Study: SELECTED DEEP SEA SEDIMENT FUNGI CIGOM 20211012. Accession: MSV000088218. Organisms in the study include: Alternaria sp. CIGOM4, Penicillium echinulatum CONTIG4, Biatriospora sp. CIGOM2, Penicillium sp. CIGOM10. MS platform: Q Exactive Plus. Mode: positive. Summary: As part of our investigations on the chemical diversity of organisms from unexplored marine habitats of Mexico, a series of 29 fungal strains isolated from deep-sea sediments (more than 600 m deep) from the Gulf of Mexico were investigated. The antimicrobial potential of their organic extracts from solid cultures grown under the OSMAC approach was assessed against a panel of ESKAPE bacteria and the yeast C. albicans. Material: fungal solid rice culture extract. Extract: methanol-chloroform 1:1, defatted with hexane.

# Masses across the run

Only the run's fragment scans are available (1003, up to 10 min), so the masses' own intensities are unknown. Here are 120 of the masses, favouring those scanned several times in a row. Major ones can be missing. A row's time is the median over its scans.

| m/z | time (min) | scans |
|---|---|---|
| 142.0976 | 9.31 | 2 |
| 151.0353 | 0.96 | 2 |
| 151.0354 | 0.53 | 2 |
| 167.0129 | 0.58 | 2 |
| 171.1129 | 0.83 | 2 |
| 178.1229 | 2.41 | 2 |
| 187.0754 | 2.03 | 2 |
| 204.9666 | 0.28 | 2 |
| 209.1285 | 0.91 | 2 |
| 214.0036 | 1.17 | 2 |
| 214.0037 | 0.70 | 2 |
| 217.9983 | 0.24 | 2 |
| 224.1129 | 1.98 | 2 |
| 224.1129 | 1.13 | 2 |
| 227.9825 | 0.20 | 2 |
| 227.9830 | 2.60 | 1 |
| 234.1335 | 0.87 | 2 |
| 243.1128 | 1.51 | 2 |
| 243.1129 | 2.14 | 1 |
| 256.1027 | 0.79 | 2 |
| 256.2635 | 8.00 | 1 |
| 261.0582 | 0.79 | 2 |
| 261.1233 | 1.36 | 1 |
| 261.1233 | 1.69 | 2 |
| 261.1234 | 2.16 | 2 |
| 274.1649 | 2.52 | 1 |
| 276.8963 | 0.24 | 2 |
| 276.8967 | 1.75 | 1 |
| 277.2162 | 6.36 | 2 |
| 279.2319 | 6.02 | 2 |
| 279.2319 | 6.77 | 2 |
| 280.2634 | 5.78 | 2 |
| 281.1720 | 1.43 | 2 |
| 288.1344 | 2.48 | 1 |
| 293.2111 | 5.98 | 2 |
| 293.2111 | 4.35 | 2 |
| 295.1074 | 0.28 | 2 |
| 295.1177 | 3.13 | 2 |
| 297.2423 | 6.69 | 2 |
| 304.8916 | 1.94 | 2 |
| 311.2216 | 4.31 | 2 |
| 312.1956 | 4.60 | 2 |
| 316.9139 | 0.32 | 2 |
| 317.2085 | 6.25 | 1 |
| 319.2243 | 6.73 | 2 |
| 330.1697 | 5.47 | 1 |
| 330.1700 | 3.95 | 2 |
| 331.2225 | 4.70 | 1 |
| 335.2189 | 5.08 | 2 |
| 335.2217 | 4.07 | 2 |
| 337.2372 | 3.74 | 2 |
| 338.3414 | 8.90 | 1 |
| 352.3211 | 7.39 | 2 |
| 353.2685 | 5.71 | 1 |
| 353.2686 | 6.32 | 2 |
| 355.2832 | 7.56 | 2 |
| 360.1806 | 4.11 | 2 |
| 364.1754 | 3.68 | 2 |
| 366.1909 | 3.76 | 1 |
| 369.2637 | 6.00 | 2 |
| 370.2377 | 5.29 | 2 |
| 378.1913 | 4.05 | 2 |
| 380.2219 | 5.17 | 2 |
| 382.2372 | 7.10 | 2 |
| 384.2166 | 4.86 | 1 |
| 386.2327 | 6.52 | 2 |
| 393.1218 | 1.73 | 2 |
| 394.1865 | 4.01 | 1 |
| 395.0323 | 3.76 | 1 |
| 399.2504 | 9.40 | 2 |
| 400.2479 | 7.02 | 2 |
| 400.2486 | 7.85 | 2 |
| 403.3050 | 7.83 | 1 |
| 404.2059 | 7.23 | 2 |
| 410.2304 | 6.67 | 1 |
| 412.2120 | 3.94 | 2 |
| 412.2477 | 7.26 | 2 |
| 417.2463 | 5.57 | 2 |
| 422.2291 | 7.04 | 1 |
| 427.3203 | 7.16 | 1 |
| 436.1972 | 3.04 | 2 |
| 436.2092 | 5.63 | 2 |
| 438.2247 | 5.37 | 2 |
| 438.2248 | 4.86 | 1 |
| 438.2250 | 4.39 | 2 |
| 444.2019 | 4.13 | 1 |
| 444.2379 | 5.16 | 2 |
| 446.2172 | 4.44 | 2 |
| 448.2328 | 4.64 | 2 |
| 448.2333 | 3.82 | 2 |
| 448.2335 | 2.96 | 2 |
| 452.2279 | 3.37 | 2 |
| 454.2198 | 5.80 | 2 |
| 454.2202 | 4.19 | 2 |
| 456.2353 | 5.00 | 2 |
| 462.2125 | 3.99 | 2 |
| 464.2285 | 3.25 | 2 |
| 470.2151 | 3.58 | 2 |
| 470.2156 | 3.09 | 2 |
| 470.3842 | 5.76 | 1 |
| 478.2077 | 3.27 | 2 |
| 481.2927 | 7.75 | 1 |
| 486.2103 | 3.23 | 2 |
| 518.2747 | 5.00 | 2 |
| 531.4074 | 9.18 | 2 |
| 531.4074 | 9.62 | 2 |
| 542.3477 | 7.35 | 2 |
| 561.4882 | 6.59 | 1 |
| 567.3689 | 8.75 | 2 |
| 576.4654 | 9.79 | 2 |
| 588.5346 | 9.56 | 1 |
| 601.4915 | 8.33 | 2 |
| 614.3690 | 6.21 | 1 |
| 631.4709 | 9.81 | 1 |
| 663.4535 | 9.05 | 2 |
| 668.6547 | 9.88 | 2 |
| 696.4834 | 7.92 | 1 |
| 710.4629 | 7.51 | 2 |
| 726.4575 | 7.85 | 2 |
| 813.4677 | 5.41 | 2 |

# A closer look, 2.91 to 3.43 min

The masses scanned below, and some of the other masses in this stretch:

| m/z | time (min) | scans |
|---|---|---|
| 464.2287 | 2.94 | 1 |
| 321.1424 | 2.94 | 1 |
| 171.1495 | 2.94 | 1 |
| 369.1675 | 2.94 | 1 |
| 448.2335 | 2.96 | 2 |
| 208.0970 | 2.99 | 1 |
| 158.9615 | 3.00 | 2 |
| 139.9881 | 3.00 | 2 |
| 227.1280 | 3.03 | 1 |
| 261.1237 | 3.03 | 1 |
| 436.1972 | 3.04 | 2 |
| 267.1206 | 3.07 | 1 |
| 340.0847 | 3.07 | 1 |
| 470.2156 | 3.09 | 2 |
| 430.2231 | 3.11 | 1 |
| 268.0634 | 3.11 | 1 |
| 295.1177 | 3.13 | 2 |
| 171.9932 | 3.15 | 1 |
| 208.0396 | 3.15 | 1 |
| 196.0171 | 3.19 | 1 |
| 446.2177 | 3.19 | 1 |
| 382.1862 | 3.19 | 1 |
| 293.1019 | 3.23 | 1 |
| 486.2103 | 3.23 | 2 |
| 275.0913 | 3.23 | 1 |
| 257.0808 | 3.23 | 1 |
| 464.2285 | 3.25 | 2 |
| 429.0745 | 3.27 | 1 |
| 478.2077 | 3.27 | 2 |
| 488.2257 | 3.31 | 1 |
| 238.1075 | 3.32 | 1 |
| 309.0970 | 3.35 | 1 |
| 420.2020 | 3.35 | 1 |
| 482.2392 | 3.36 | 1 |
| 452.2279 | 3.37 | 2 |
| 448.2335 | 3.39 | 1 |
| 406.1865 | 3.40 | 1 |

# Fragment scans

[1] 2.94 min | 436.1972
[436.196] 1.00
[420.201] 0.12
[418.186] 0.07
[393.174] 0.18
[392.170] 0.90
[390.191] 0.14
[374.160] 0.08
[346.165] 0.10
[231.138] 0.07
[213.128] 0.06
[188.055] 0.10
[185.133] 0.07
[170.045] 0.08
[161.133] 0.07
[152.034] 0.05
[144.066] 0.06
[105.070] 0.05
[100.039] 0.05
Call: Composition C22H30NO8+; not identified further.
Peak assignments:
- 100.039 = C4H6NO2+
- 105.070 = C8H9+
- 144.066 = C6H10NO3+
- 152.034 = C7H6NO3+
- 170.045 = C7H8NO4+
- 185.133 = C14H17+
- 188.055 = C7H10NO5+
- 213.128 = C15H17O+
- 231.138 = C15H19O2+
- 346.165 = C19H24NO5+
- 374.160 = C20H24NO6+
- 390.191 = C21H28NO6+
- 392.170 = C20H26NO7+
- 418.186 = C22H28NO7+
- 436.196 = precursor

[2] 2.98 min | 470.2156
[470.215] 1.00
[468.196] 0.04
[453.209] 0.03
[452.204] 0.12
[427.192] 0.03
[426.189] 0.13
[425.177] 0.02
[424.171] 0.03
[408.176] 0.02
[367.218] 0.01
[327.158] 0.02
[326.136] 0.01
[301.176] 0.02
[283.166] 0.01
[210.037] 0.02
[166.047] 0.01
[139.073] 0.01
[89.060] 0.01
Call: Likely formula C24H33NO7 ([M+Na]+, ion C24H33NNaO7+).
Peak assignments:
- 139.073 = C6H12NaO2+
- 166.047 = C6H9NNaO3+
- 210.037 = C7H9NNaO5+
- 283.166 = C17H24NaO2+
- 326.136 = C17H21NNaO4+
- 327.158 = C18H24NaO4+
- 426.189 = C22H29NNaO6+
- 452.204 = C24H31NNaO6+
- 470.215 = precursor

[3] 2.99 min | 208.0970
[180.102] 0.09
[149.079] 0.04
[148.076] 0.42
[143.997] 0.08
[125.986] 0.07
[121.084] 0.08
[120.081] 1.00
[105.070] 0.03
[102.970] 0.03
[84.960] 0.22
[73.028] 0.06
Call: Likely formula C11H13NO3 ([M+H]+, ion C11H14NO3+).
Structure candidates for C11H13NO3 [M+H]+, most likely first:
- methyl (2S)-2-formamido-3-phenylpropanoate, COC(=O)C(Cc1ccccc1)NC=O 0.46
- not listed 0.54
Peak assignments:
- 73.028 = C3H5O2+
- 120.081 = C8H10N+
- 148.076 = C9H10NO+
- 180.102 = C10H14NO2+

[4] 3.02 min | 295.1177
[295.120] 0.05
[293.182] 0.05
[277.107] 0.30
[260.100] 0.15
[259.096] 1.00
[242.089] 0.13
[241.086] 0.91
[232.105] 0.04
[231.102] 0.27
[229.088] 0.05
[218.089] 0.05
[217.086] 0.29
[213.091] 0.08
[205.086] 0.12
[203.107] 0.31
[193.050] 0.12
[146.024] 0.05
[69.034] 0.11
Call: Likely formula C15H18O6 ([M+H]+, ion C15H19O6+).
Structure candidates for C15H18O6 [M+H]+, most likely first:
- COc1cc(O)c2c(c1)C1CC(O)C(O)CC1(C)OC2=O 0.29
- Scytalol A, COc1cc(O)c2c(c1)C(O)C1CC(C)(O)OCC1C2=O 0.03
- not listed 0.68
Peak assignments:
- 69.034 = C4H5O+
- 193.050 = C10H9O4+
- 203.107 = C13H15O2+
- 205.086 = C12H13O3+
- 213.091 = C14H13O2+
- 217.086 = C13H13O3+
- 231.102 = C14H15O3+
- 241.086 = C15H13O3+
- 259.096 = C15H15O4+
- 277.107 = C15H17O5+
- 295.120 = precursor

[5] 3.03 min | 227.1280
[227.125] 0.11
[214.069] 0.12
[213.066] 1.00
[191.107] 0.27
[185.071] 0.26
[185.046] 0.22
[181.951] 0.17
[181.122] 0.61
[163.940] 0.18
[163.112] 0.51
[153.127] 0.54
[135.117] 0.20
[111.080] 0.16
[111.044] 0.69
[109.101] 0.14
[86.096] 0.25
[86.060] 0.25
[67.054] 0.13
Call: Losses from the precursor: 2 H2O to 191.107, CH2O2 to 181.122, CH2O2 + H2O to 163.112, C2H2O3 to 153.127. Fragments with one fitting formula: 163.112 C11H15O+, 153.127 C10H17O+, 135.117 C10H15+, 111.080 C7H11O+, 111.044 C6H7O2+, 109.101 C8H13+, 86.096 C5H12N+, 67.054 C5H7+.

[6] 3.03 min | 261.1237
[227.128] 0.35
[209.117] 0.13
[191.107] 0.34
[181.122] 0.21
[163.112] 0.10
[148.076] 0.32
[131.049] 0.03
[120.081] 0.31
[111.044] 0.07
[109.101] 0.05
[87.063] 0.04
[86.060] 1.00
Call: Tentatively cyclo(-L-Phe-D-6-Hyp), O=C1C(Cc2ccccc2)N=C(O)C2(O)CCCN12 or a related isomer (C14H16N2O3, [M+H]+).
Structure candidates for C14H16N2O3 [M+H]+, most likely first:
- cyclo(-L-Phe-D-6-Hyp), O=C1C(Cc2ccccc2)N=C(O)C2(O)CCCN12 0.35
- cyclo(Phe-4-Hyp), O=C1C(Cc2ccccc2)N=C(O)C2CC(O)CN12 0.33
- 3S-hydroxylcyclo(S-Pro-S-Phe), O=C1NC(Cc2ccccc2)C(=O)N2C(O)CCC12 0.03
- not listed 0.29
Peak assignments:
- 86.060 = C4H8NO+
- 109.101 = C8H13+
- 111.044 = C6H7O2+
- 120.081 = C8H10N+
- 148.076 = C9H10NO+
- 163.112 = C11H15O+
- 191.107 = C12H15O2+

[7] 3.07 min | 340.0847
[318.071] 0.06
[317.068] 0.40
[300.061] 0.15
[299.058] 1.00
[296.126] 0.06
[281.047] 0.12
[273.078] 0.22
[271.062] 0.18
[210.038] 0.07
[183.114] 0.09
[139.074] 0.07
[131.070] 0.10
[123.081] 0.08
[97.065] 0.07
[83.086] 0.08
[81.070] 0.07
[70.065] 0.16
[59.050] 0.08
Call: Tentative composition C18H15ClN3O2+.
Peak assignments:
- 59.050 = C3H7O+
- 70.065 = C4H8N+
- 81.070 = C6H9+
- 97.065 = C6H9O+
- 123.081 = C8H11O+
- 273.078 = C15H14ClN2O+
- 281.047 = C16H10ClN2O+
- 299.058 = C16H12ClN2O2+

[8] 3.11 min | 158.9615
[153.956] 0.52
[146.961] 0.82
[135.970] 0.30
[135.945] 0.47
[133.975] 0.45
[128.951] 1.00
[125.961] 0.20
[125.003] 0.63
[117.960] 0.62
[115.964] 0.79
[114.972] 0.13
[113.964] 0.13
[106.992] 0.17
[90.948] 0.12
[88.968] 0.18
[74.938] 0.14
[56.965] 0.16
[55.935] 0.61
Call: Reads as salt cluster ion.

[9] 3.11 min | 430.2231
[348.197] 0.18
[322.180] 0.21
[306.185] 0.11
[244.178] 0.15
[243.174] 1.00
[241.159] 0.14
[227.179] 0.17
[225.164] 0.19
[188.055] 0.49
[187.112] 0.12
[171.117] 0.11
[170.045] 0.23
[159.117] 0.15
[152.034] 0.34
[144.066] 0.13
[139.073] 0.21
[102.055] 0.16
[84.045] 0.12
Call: Likely formula C24H31NO6 ([M+H]+, ion C24H32NO6+).
Peak assignments:
- 84.045 = C4H6NO+
- 102.055 = C4H8NO2+
- 144.066 = C6H10NO3+
- 152.034 = C7H6NO3+
- 170.045 = C7H8NO4+
- 171.117 = C13H15+
- 187.112 = C13H15O+
- 188.055 = C7H10NO5+
- 225.164 = C17H21+
- 227.179 = C17H23+
- 241.159 = C17H21O+
- 243.174 = C17H23O+
- 306.185 = C21H24NO+
- 322.180 = C21H24NO2+
- 348.197 = C23H26NO2+

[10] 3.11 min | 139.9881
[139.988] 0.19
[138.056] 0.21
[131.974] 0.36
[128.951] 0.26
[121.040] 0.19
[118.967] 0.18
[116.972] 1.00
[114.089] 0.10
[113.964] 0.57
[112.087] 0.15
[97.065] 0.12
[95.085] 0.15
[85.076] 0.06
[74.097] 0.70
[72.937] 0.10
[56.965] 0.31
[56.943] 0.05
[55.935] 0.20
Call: Reads as inorganic or metal-containing ion.

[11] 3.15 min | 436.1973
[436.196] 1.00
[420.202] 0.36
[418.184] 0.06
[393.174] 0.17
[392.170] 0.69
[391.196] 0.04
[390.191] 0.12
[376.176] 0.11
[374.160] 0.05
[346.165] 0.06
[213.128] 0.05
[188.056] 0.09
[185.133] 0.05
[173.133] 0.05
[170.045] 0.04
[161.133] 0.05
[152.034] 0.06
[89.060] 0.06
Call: Composition C22H30NO8+; not identified further.
Peak assignments:
- 89.060 = C4H9O2+
- 152.034 = C7H6NO3+
- 170.045 = C7H8NO4+
- 173.133 = C13H17+
- 185.133 = C14H17+
- 188.056 = C7H10NO5+
- 213.128 = C15H17O+
- 346.165 = C19H24NO5+
- 374.160 = C20H24NO6+
- 376.176 = C20H26NO6+
- 390.191 = C21H28NO6+
- 392.170 = C20H26NO7+
- 436.196 = precursor

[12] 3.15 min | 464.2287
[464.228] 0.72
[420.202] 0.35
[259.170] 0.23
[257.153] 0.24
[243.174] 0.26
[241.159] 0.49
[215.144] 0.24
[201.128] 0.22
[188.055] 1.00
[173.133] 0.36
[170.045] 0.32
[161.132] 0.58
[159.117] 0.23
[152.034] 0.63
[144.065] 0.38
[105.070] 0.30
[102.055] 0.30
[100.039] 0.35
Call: Likely formula C24H33NO8 ([M+H]+, ion C24H34NO8+).
Peak assignments:
- 100.039 = C4H6NO2+
- 102.055 = C4H8NO2+
- 105.070 = C8H9+
- 144.065 = C6H10NO3+
- 152.034 = C7H6NO3+
- 170.045 = C7H8NO4+
- 173.133 = C13H17+
- 188.055 = C7H10NO5+
- 201.128 = C14H17O+
- 215.144 = C15H19O+
- 241.159 = C17H21O+
- 243.174 = C17H23O+
- 259.170 = C17H23O2+
- 420.202 = C22H30NO7+
- 464.228 = precursor

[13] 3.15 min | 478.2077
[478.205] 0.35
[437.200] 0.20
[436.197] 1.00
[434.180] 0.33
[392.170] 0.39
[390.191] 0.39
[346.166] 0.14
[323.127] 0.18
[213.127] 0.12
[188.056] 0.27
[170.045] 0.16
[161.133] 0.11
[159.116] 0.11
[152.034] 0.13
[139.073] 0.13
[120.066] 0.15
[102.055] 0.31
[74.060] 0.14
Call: Likely formula C24H31NO9 ([M+H]+, ion C24H32NO9+).
Peak assignments:
- 74.060 = C3H8NO+
- 102.055 = C4H8NO2+
- 120.066 = C4H10NO3+
- 152.034 = C7H6NO3+
- 170.045 = C7H8NO4+
- 188.056 = C7H10NO5+
- 213.127 = C15H17O+
- 346.166 = C19H24NO5+
- 390.191 = C21H28NO6+
- 392.170 = C20H26NO7+
- 434.180 = C22H28NO8+
- 436.197 = C22H30NO8+
- 478.205 = precursor

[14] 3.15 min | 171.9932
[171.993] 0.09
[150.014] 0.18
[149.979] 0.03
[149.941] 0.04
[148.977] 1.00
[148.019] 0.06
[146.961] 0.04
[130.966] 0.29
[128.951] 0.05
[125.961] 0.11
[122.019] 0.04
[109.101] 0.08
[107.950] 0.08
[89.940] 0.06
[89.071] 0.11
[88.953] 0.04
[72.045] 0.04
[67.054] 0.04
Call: Reads as inorganic or metal-containing ion.

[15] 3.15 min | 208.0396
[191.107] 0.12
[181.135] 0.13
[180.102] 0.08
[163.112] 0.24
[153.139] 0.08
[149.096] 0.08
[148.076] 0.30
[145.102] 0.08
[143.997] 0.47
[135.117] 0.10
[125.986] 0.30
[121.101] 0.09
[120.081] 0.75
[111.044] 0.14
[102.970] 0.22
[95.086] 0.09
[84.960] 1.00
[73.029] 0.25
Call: Fragments with one fitting formula: 73.029 C3H5O2+.

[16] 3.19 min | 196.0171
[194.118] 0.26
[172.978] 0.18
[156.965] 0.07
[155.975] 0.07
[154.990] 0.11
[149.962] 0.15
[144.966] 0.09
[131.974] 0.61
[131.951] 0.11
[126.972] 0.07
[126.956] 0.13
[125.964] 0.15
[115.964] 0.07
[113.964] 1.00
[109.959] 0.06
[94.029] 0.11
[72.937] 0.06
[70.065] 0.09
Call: Reads as inorganic or metal-containing ion.

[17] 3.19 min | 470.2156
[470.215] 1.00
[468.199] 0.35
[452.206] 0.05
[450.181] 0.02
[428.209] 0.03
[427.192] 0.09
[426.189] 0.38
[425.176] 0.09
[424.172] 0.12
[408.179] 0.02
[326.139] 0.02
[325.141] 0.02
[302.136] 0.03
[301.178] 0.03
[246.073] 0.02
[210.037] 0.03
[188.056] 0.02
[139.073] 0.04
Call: Likely formula C24H33NO7 ([M+Na]+, ion C24H33NNaO7+).
Peak assignments:
- 139.073 = C6H12NaO2+
- 188.056 = C7H10NO5+
- 210.037 = C7H9NNaO5+
- 246.073 = C11H13NNaO4+
- 301.178 = C17H26NaO3+
- 302.136 = C15H21NNaO4+
- 325.141 = C18H22NaO4+
- 326.139 = C19H20NO4+
- 408.179 = C22H27NNaO5+
- 424.172 = C22H27NNaO6+
- 426.189 = C22H29NNaO6+
- 452.206 = C24H31NNaO6+
- 470.215 = precursor

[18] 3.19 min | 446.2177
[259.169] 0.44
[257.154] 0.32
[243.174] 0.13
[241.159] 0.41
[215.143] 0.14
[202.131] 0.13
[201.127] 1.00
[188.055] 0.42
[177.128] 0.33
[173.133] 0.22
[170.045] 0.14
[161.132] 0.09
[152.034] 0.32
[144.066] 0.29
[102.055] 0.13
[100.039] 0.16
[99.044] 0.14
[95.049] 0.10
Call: Comes out with scan 12, and together they fit one molecule, C24H33NO8, as [M+H]+ there and [M+H-H2O]+ here. That would make the ion C24H32NO7+.
Peak assignments:
- 95.049 = C6H7O+
- 99.044 = C5H7O2+
- 100.039 = C4H6NO2+
- 102.055 = C4H8NO2+
- 144.066 = C6H10NO3+
- 152.034 = C7H6NO3+
- 170.045 = C7H8NO4+
- 173.133 = C13H17+
- 177.128 = C12H17O+
- 188.055 = C7H10NO5+
- 201.127 = C14H17O+
- 215.143 = C15H19O+
- 241.159 = C17H21O+
- 243.174 = C17H23O+
- 257.154 = C17H21O2+
- 259.169 = C17H23O2+

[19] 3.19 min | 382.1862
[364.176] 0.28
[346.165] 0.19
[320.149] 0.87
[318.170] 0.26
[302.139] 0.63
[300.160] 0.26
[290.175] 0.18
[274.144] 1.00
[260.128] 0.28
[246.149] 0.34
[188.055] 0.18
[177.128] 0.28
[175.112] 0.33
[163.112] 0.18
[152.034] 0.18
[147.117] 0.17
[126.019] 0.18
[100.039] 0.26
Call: Likely formula C19H27NO7 ([M+H]+, ion C19H28NO7+).
Peak assignments:
- 100.039 = C4H6NO2+
- 126.019 = C5H4NO3+
- 147.117 = C11H15+
- 152.034 = C7H6NO3+
- 163.112 = C11H15O+
- 175.112 = C12H15O+
- 177.128 = C12H17O+
- 188.055 = C7H10NO5+
- 246.149 = C15H20NO2+
- 260.128 = C15H18NO3+
- 274.144 = C16H20NO3+
- 290.175 = C17H24NO3+
- 300.160 = C18H22NO3+
- 302.139 = C17H20NO4+
- 318.170 = C18H24NO4+
- 320.149 = C17H22NO5+
- 346.165 = C19H24NO5+
- 364.176 = C19H26NO6+

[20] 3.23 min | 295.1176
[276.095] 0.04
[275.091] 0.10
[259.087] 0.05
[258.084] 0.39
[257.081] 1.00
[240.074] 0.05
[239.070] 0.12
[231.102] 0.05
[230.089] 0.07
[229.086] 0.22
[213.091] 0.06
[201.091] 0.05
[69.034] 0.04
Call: Likely formula C15H18O6 ([M+H]+, ion C15H19O6+).

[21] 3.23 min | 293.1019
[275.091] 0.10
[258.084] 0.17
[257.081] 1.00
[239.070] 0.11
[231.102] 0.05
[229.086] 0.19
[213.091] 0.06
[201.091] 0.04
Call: Altenuene, C15H16O6, [M+H]+, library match (level 2). SMILES COc1cc(O)c2c(c1)C1=CC(O)C(O)CC1(C)OC2=O. Class: Organoheterocyclic compounds > Benzopyrans.
Peak assignments:
- 201.091 = C13H13O2+
- 213.091 = C14H13O2+
- 229.086 = C14H13O3+
- 231.102 = C14H15O3+
- 239.070 = C15H11O3+
- 257.081 = C15H13O4+
- 275.091 = C15H15O5+

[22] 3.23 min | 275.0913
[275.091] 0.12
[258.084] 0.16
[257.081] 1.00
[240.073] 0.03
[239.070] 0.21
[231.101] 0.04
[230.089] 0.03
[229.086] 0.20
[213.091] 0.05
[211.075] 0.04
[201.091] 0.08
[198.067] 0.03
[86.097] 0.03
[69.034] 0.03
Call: Comes out with scan 21, and together they fit one molecule, C15H16O6, as [M+H]+ there and [M+H-H2O]+ here. That would make the ion C15H15O5+.
Structure candidates, most likely first:
- Altenuene, COc1cc(O)c2c(c1)C1=CC(O)C(O)CC1(C)OC2=O as [M+H-H2O]+ 0.06
- (R)Semivioxanthin, COc1cc(O)c2c(O)c3c(cc2c1)CC(C)OC3=O as [M+H]+ 0.05
- COc1cc(O)c2c(c1)C1=CC(=O)CCC1(C)OC2=O as [M+H]+ (in silico) 0.03
- not listed 0.86
Peak assignments:
- 201.091 = C13H13O2+
- 213.091 = C14H13O2+
- 229.086 = C14H13O3+
- 239.070 = C15H11O3+
- 257.081 = C15H13O4+
- 275.091 = precursor

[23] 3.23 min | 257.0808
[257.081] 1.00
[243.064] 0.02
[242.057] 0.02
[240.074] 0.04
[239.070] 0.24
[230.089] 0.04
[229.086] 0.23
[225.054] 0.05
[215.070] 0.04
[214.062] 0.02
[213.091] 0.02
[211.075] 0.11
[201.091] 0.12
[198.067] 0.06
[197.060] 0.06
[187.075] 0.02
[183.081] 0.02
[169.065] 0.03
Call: Comes out with scan 21, and the two masses fit one molecule, C15H16O6, as [M+H]+ there and [M+H-2H2O]+ here. That would make the ion C15H13O4+.
Peak assignments:
- 183.081 = C13H11O+
- 187.075 = C12H11O2+
- 197.060 = C13H9O2+
- 198.067 = C13H10O2+•
- 201.091 = C13H13O2+
- 211.075 = C14H11O2+
- 225.054 = C14H9O3+
- 229.086 = C14H13O3+
- 239.070 = C15H11O3+
- 257.081 = precursor

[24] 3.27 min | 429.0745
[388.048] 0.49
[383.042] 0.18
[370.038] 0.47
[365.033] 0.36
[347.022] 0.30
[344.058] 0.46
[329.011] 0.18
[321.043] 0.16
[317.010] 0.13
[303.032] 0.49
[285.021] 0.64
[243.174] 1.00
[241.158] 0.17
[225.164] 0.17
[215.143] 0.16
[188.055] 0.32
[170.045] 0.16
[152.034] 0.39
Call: Fragments with one fitting formula: 170.045 C7H8NO4+.

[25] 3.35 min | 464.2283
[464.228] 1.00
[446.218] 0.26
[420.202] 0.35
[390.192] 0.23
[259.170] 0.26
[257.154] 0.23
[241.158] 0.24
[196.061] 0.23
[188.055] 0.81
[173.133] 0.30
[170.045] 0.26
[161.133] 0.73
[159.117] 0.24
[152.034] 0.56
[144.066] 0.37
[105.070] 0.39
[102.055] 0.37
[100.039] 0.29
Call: Composition C24H34NO8+; not identified further.
Peak assignments:
- 100.039 = C4H6NO2+
- 102.055 = C4H8NO2+
- 105.070 = C8H9+
- 144.066 = C6H10NO3+
- 152.034 = C7H6NO3+
- 170.045 = C7H8NO4+
- 173.133 = C13H17+
- 188.055 = C7H10NO5+
- 196.061 = C9H10NO4+
- 241.158 = C17H21O+
- 257.154 = C17H21O2+
- 259.170 = C17H23O2+
- 390.192 = C21H28NO6+
- 420.202 = C22H30NO7+
- 446.218 = C24H32NO7+
- 464.228 = precursor

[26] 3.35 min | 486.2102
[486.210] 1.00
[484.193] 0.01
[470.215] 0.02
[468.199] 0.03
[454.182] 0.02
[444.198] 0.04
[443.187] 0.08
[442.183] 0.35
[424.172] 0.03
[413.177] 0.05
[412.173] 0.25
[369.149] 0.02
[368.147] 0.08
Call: This mass peaks at the same time as that of scan 12, and together they fit one molecule, C24H33NO8, as [M+H]+ there and [M+Na]+ here. The ion is then C24H33NNaO8+.
Peak assignments:
- 368.147 = C19H23NNaO5+
- 412.173 = C21H27NNaO6+
- 442.183 = C22H29NNaO7+
- 468.199 = C24H31NNaO7+
- 486.210 = precursor

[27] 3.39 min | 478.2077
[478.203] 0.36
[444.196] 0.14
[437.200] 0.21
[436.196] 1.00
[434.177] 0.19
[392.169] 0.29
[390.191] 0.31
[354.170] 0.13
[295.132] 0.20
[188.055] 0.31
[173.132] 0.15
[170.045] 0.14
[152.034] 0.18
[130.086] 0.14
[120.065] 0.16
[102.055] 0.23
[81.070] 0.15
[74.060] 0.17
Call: Likely formula C24H31NO9 ([M+H]+, ion C24H32NO9+).
Peak assignments:
- 74.060 = C3H8NO+
- 81.070 = C6H9+
- 102.055 = C4H8NO2+
- 120.065 = C4H10NO3+
- 130.086 = C6H12NO2+
- 152.034 = C7H6NO3+
- 170.045 = C7H8NO4+
- 173.132 = C13H17+
- 188.055 = C7H10NO5+
- 295.132 = C19H19O3+
- 354.170 = C21H24NO4+
- 390.191 = C21H28NO6+
- 436.196 = C22H30NO8+
- 478.203 = precursor

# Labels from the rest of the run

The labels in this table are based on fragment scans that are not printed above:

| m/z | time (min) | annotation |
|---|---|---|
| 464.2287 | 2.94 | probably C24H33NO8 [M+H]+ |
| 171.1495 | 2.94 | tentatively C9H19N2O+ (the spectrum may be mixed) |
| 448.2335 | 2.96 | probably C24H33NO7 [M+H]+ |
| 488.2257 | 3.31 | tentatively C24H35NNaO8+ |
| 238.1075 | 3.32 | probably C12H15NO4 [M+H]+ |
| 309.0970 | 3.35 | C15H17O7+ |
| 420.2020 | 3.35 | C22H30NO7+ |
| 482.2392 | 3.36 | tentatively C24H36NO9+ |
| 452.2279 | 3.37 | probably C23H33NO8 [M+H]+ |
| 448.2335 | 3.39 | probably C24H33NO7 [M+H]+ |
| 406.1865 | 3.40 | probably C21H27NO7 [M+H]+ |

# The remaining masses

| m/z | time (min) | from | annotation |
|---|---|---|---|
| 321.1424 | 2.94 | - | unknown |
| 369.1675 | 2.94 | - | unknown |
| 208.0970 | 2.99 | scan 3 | probably C11H13NO3 [M+H]+ |
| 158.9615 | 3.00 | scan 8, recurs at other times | probably a salt cluster ion (perhaps background, or a peak's tail) |
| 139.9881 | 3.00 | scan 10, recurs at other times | probably an inorganic or metal-containing ion (perhaps background, or a peak's tail) |
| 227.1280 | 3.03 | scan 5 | unknown |
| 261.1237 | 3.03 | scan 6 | tentatively cyclo(-L-Phe-D-6-Hyp) or an isomer, C14H16N2O3 [M+H]+ |
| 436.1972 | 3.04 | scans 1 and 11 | C22H30NO8+ |
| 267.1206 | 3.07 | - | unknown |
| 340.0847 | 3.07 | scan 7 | tentatively C18H15ClN3O2+ |
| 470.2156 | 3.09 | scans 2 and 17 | probably C24H33NO7 [M+Na]+ |
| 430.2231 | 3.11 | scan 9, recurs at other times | probably C24H31NO6 [M+H]+ (perhaps background, or a peak's tail) |
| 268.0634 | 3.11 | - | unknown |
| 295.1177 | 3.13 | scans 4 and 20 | probably C15H18O6 [M+H]+ |
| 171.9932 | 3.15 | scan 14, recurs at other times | probably an inorganic or metal-containing ion (perhaps background, or a peak's tail) |
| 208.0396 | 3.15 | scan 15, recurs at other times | unknown (perhaps background, or a peak's tail) |
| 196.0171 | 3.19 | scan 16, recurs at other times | probably an inorganic or metal-containing ion (perhaps background, or a peak's tail) |
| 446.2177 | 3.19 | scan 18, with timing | probably [M+H-H2O]+ of the molecule that gives 464.2285 (C24H33NO8) |
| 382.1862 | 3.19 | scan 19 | probably C19H27NO7 [M+H]+ |
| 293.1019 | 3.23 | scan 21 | putatively Altenuene, C15H16O6 [M+H]+ |
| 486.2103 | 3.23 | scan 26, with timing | probably [M+Na]+ of the molecule that gives 464.2285 (C24H33NO8) |
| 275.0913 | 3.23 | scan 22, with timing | probably [M+H-H2O]+ of the molecule that gives 293.1019 (putatively Altenuene) |
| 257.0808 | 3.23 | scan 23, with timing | probably [M+H-2H2O]+ of the molecule that gives 293.1019 (putatively Altenuene) |
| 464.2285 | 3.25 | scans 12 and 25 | probably C24H33NO8 [M+H]+ |
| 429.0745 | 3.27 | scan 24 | unknown |
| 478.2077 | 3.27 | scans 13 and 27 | probably C24H31NO9 [M+H]+ |

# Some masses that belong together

- At 3.23 min, 3 masses probably come from one molecule, putatively Altenuene (C15H16O6): 293.1019 [M+H]+, 275.0913 [M+H-H2O]+ and 257.0808 [M+H-2H2O]+.
- At 3.25 min, 3 masses probably come from one molecule, C24H33NO8: 464.2285 [M+H]+, 486.2103 [M+Na]+ and 446.2177 [M+H-H2O]+.